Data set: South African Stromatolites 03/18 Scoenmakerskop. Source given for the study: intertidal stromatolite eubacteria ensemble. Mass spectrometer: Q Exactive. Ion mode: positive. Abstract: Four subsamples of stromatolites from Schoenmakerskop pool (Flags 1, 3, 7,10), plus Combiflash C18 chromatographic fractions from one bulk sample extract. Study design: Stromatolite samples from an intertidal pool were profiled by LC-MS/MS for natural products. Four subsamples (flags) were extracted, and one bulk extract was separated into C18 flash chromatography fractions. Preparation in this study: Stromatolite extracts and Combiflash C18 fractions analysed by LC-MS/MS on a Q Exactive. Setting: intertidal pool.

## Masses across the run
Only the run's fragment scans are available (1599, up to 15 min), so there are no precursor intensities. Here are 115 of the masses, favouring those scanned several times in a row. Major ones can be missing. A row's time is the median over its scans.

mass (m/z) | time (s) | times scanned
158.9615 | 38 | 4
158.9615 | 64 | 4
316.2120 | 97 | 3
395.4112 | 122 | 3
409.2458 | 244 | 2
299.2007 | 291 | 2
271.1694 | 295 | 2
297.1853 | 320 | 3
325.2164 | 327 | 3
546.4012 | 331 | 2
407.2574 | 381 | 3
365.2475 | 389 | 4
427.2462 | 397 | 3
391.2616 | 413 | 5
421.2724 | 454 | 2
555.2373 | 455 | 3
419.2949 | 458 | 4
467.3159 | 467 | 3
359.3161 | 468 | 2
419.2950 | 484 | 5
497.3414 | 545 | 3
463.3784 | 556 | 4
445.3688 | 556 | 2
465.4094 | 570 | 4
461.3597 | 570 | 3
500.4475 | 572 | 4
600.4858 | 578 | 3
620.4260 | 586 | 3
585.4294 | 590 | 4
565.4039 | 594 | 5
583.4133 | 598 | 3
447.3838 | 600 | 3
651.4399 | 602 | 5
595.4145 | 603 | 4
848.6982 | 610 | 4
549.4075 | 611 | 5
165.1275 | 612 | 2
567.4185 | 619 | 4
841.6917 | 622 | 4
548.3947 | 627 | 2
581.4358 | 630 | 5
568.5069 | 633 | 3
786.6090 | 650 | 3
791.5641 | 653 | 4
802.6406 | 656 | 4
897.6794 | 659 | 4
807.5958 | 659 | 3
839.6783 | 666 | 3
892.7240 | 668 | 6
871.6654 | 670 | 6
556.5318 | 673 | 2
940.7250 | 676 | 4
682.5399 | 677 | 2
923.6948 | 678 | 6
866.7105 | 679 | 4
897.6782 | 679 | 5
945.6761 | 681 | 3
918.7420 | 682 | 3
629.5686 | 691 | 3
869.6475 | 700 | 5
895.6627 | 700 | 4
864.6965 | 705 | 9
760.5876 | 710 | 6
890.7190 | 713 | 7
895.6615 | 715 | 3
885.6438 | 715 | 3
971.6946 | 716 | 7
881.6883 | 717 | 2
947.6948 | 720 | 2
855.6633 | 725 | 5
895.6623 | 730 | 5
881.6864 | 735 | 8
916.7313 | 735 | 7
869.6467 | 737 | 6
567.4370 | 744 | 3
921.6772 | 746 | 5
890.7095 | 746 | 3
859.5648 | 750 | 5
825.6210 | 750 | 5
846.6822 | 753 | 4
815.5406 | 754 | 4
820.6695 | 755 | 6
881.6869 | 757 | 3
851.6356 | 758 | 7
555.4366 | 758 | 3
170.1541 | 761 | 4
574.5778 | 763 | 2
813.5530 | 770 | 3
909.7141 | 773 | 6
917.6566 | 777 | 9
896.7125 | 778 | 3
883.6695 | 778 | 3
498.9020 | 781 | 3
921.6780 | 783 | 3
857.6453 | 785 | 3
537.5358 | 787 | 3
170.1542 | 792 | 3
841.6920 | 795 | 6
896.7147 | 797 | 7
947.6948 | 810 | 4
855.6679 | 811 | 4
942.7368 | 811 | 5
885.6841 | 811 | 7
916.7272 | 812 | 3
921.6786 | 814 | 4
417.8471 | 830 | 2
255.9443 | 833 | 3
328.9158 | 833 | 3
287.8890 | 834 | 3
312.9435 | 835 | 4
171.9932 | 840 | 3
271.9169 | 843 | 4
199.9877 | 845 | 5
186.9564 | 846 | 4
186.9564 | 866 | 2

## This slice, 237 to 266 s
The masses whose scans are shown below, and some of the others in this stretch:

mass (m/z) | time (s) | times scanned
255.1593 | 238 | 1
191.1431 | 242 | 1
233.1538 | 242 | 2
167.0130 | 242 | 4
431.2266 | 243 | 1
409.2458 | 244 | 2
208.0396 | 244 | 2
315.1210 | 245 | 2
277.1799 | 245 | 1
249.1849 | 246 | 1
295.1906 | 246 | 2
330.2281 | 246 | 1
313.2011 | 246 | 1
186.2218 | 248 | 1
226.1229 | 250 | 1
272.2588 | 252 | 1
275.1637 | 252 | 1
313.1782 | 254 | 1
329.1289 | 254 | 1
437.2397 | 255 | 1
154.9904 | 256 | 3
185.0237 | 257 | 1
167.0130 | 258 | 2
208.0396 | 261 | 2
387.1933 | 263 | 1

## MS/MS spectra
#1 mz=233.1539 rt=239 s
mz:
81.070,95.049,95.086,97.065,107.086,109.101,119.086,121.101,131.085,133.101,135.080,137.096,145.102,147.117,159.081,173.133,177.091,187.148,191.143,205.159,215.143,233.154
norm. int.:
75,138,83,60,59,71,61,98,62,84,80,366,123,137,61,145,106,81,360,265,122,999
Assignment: The ion is C15H21O2+. Estimated probability 1.00.
Peak assignments: 81.070: C6H9+; 95.049: C6H7O+; 95.086: C7H11+; 97.065: C6H9O+; 107.086: C8H11+; 109.101: C8H13+; 119.086: C9H11+; 131.085: C10H11+; 133.101: C10H13+; 135.080: C9H11O+ (C6H10O lost); 137.096: C9H13O+ (C6H8O lost); 145.102: C11H13+ (C4H8O2 lost); 147.117: C11H15+ (C4H6O2 lost); 159.081: C11H11O+ (C4H10O lost); 173.133: C13H17+ (C2H4O2 lost); 177.091: C11H13O2+ (C4H8 lost); 187.148: C14H19+ (CH2O2 lost); 191.143: C13H19O+ (C2H2O lost); 205.159: C14H21O+ (CO lost); 215.143: C15H19O+ (H2O lost); 233.154: precursor

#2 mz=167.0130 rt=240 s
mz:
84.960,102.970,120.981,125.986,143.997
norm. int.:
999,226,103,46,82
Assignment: Reads as inorganic or metal-containing ion. Estimated probability 0.80.

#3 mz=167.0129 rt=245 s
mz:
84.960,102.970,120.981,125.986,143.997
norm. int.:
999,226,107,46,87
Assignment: Reads as inorganic or metal-containing ion. Estimated probability 0.80.

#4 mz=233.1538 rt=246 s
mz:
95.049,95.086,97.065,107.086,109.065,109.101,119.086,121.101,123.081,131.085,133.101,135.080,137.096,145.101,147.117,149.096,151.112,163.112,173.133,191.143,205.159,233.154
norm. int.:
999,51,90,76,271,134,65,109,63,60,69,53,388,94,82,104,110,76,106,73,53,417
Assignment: The ion is C15H21O2+. Estimated probability 1.00.
Peak assignments: 95.049: C6H7O+; 95.086: C7H11+; 97.065: C6H9O+; 107.086: C8H11+; 109.065: C7H9O+; 109.101: C8H13+; 119.086: C9H11+; 123.081: C8H11O+; 131.085: C10H11+; 133.101: C10H13+; 135.080: C9H11O+ (C6H10O lost); 137.096: C9H13O+ (C6H8O lost); 145.101: C11H13+ (C4H8O2 lost); 147.117: C11H15+ (C4H6O2 lost); 149.096: C10H13O+ (C5H8O lost); 151.112: C10H15O+ (C5H6O lost); 163.112: C11H15O+ (C4H6O lost); 173.133: C13H17+ (C2H4O2 lost); 191.143: C13H19O+ (C2H2O lost); 205.159: C14H21O+ (CO lost); 233.154: precursor

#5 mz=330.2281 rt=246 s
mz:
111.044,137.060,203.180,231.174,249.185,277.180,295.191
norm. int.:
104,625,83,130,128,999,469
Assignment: C17H32NO5+; most likely C17H28O5 as [M+NH4]+. No structure assigned. Estimated probability 0.98.
Peak assignments: 111.044: C6H7O2+; 137.060: C8H9O2+; 203.180: C15H23+; 231.174: C16H23O+; 249.185: C16H25O2+; 277.180: C17H25O3+ (2 H2O + NH3 lost); 295.191: C17H27O4+ (H2O + NH3 lost)
Candidates for C17H28O5 [M+NH4]+, with the chance of each: 11-(2-hydroxy-3,4-dimethyl-5-oxofuran-2-yl)undecanoic acid, CC1=C(C)C(O)(CCCCCCCCCCC(=O)O)OC1=O: 0.41; O=C(O)CCCCCCCCCCCCC1=CC(=O)OC1O (in silico): 0.03; something else: 0.56

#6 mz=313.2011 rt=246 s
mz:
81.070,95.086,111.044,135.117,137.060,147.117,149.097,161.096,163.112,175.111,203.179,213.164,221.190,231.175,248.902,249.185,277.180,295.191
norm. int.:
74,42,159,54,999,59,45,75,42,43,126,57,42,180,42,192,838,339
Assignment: Elutes with scan 5, and together they fit one molecule, C17H28O5, as [M+NH4]+ there and [M+H]+ here. The ion is then C17H29O5+.
Peak assignments: 81.070: C6H9+; 95.086: C7H11+; 111.044: C6H7O2+; 135.117: C10H15+; 137.060: C8H9O2+; 147.117: C11H15+; 149.097: C10H13O+; 161.096: C11H13O+; 163.112: C11H15O+; 203.179: C15H23+; 213.164: C16H21+; 221.190: C15H25O+ (C2H4O4 lost); 231.175: C16H23O+; 249.185: C16H25O2+ (CH2O2 + H2O lost); 277.180: C17H25O3+ (2 H2O lost); 295.191: C17H27O4+ (H2O lost)

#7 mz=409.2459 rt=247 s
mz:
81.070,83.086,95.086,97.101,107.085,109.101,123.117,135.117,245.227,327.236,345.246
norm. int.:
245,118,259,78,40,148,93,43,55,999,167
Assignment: Fragments with one fitting formula: 123.117 C9H15+, 109.101 C8H13+, 97.101 C7H13+, 95.086 C7H11+, 83.086 C6H11+, 81.070 C6H9+. No formula scored well. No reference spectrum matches.

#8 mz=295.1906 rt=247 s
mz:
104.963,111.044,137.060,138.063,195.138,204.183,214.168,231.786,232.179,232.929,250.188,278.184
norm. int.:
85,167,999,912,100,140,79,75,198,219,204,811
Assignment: Comes out with scan 5, and the two masses fit one molecule, C17H28O5, as [M+NH4]+ there and [M+H-H2O]+ here. That would make the ion C17H27O4+.

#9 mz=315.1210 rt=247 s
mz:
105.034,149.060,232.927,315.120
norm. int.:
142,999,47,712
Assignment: Tentative composition C16H20NaO5+. A better scan would help confirm this. Estimated probability 0.72.
Peak assignments: 105.034: C7H5O+; 149.060: C9H9O2+; 315.120: precursor
Candidates for C16H20O5 [M+Na]+, with the chance of each: 2-[2-(2-prop-2-ynoxyethoxy)ethoxy]ethyl benzoate, C#CCOCCOCCOCCOC(=O)c1ccccc1: 0.34; something else: 0.66

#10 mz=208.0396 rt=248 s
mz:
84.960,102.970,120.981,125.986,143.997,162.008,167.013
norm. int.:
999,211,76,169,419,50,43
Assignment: Reads as calcium adduct ion (CaC7H10N3O2+). Estimated probability 0.80.

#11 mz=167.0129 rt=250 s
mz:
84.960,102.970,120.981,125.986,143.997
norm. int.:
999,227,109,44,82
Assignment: Reads as inorganic or metal-containing ion. Estimated probability 0.80.

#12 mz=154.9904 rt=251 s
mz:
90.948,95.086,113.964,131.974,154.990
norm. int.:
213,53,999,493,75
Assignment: Reads as inorganic or metal-containing ion. Estimated probability 0.80.

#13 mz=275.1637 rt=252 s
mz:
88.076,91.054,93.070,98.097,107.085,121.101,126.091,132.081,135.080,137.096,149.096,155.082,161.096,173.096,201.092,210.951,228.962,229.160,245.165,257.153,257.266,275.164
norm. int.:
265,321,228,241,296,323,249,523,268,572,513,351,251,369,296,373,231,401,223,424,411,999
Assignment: Tentative composition C17H23O3+. Estimated probability 0.63.
Peak assignments: 91.054: C7H7+; 93.070: C7H9+; 107.085: C8H11+; 135.080: C9H11O+; 137.096: C9H13O+; 149.096: C10H13O+; 161.096: C11H13O+; 173.096: C12H13O+; 201.092: C13H13O2+ (C4H10O lost); 229.160: C16H21O+ (CH2O2 lost); 257.153: C17H21O2+ (H2O lost); 275.164: precursor

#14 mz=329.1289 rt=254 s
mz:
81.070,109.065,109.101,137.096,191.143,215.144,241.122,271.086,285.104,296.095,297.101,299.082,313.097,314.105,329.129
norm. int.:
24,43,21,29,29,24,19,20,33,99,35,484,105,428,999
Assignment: Ranked ion formulas (unconfirmed): C21H17N2O2+ 0.72. Top candidate: [M+H]+ of C21H16N2O2. If C21H17N2O2+: peaks explained: 313.097 C20H13N2O2+, 299.082 C19H11N2O2+, 271.086 C18H11N2O+, 109.065 C7H9O+, 81.070 C6H9+. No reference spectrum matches.

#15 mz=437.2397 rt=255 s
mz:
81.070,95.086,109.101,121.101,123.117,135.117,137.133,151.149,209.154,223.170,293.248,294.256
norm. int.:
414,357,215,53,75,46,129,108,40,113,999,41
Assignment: Fragments with one fitting formula: 151.149 C11H19+, 137.133 C10H17+, 123.117 C9H15+, 109.101 C8H13+, 95.086 C7H11+, 81.070 C6H9+. Ranked ion formulas (unconfirmed): C20H37O10+ 0.39; C21H33N4O6+ 0.11. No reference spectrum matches.

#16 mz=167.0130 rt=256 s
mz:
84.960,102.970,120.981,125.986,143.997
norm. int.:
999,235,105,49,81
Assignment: Reads as inorganic or metal-containing ion. Estimated probability 0.80.

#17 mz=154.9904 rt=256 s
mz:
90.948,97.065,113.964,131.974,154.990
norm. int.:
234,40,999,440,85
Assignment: Reads as iron adduct ion (FeC4H7N2O+). Estimated probability 0.92.

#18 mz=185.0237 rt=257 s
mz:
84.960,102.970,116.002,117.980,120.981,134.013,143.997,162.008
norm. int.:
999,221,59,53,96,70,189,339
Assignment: Reads as calcium adduct ion (CaC5H9N2O3+). Estimated probability 0.93.

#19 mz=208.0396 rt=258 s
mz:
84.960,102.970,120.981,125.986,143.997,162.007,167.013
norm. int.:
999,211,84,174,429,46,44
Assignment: Reads as calcium adduct ion (CaC7H10N3O2+). Estimated probability 0.80.

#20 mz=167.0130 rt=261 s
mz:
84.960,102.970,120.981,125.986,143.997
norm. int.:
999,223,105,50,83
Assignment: Reads as inorganic or metal-containing ion. Estimated probability 0.80.

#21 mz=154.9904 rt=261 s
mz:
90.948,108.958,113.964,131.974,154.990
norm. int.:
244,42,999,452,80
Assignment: Reads as iron adduct ion (FeC4H7N2O+). Estimated probability 0.92.

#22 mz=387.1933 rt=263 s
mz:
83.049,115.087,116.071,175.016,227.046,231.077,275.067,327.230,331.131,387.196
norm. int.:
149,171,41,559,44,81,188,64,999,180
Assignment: Tentative composition C21H27N2O5+. A better scan would help confirm this.

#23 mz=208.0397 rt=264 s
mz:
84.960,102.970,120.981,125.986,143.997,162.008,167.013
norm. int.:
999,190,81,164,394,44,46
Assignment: Reads as calcium adduct ion (CaC7H10N3O2+). Estimated probability 0.80.

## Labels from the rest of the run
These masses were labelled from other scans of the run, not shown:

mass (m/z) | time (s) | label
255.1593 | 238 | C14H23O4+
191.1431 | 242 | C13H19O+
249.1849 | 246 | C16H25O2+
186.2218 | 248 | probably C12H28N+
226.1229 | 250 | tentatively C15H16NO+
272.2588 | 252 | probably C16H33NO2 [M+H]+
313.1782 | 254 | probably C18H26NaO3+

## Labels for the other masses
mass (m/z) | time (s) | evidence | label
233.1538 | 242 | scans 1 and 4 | C15H21O2+
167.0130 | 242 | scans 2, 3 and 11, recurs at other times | probably an inorganic or metal-containing ion (perhaps background, or a peak's tail)
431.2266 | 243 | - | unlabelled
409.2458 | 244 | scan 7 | unlabelled
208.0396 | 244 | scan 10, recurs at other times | probably a calcium adduct ion (perhaps background, or a peak's tail)
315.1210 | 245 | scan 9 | tentatively C16H20NaO5+
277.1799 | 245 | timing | probably [M+H-2H2O]+ of the molecule that gives 330.2281 (C17H28O5)
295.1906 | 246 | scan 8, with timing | probably [M+H-H2O]+ of the molecule that gives 330.2281 (C17H28O5)
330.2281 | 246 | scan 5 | probably C17H28O5 [M+NH4]+
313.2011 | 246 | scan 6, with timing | probably [M+H]+ of the molecule that gives 330.2281 (C17H28O5)
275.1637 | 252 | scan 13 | tentatively C17H23O3+
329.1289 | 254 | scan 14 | unlabelled
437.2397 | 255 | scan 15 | unlabelled
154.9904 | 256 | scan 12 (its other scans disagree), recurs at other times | probably an inorganic or metal-containing ion (perhaps background, or a peak's tail)
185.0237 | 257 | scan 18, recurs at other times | probably a calcium adduct ion (perhaps background, or a peak's tail)
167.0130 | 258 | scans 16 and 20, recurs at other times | probably an inorganic or metal-containing ion (perhaps background, or a peak's tail)
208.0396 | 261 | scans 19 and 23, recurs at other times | probably a calcium adduct ion (perhaps background, or a peak's tail)
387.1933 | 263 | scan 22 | tentatively C21H27N2O5+

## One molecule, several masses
- At 246 s, 4 masses probably come from one molecule, C17H28O5: 330.2281 [M+NH4]+, 313.2011 [M+H]+, 295.1906 [M+H-H2O]+ and 277.1799 [M+H-2H2O]+.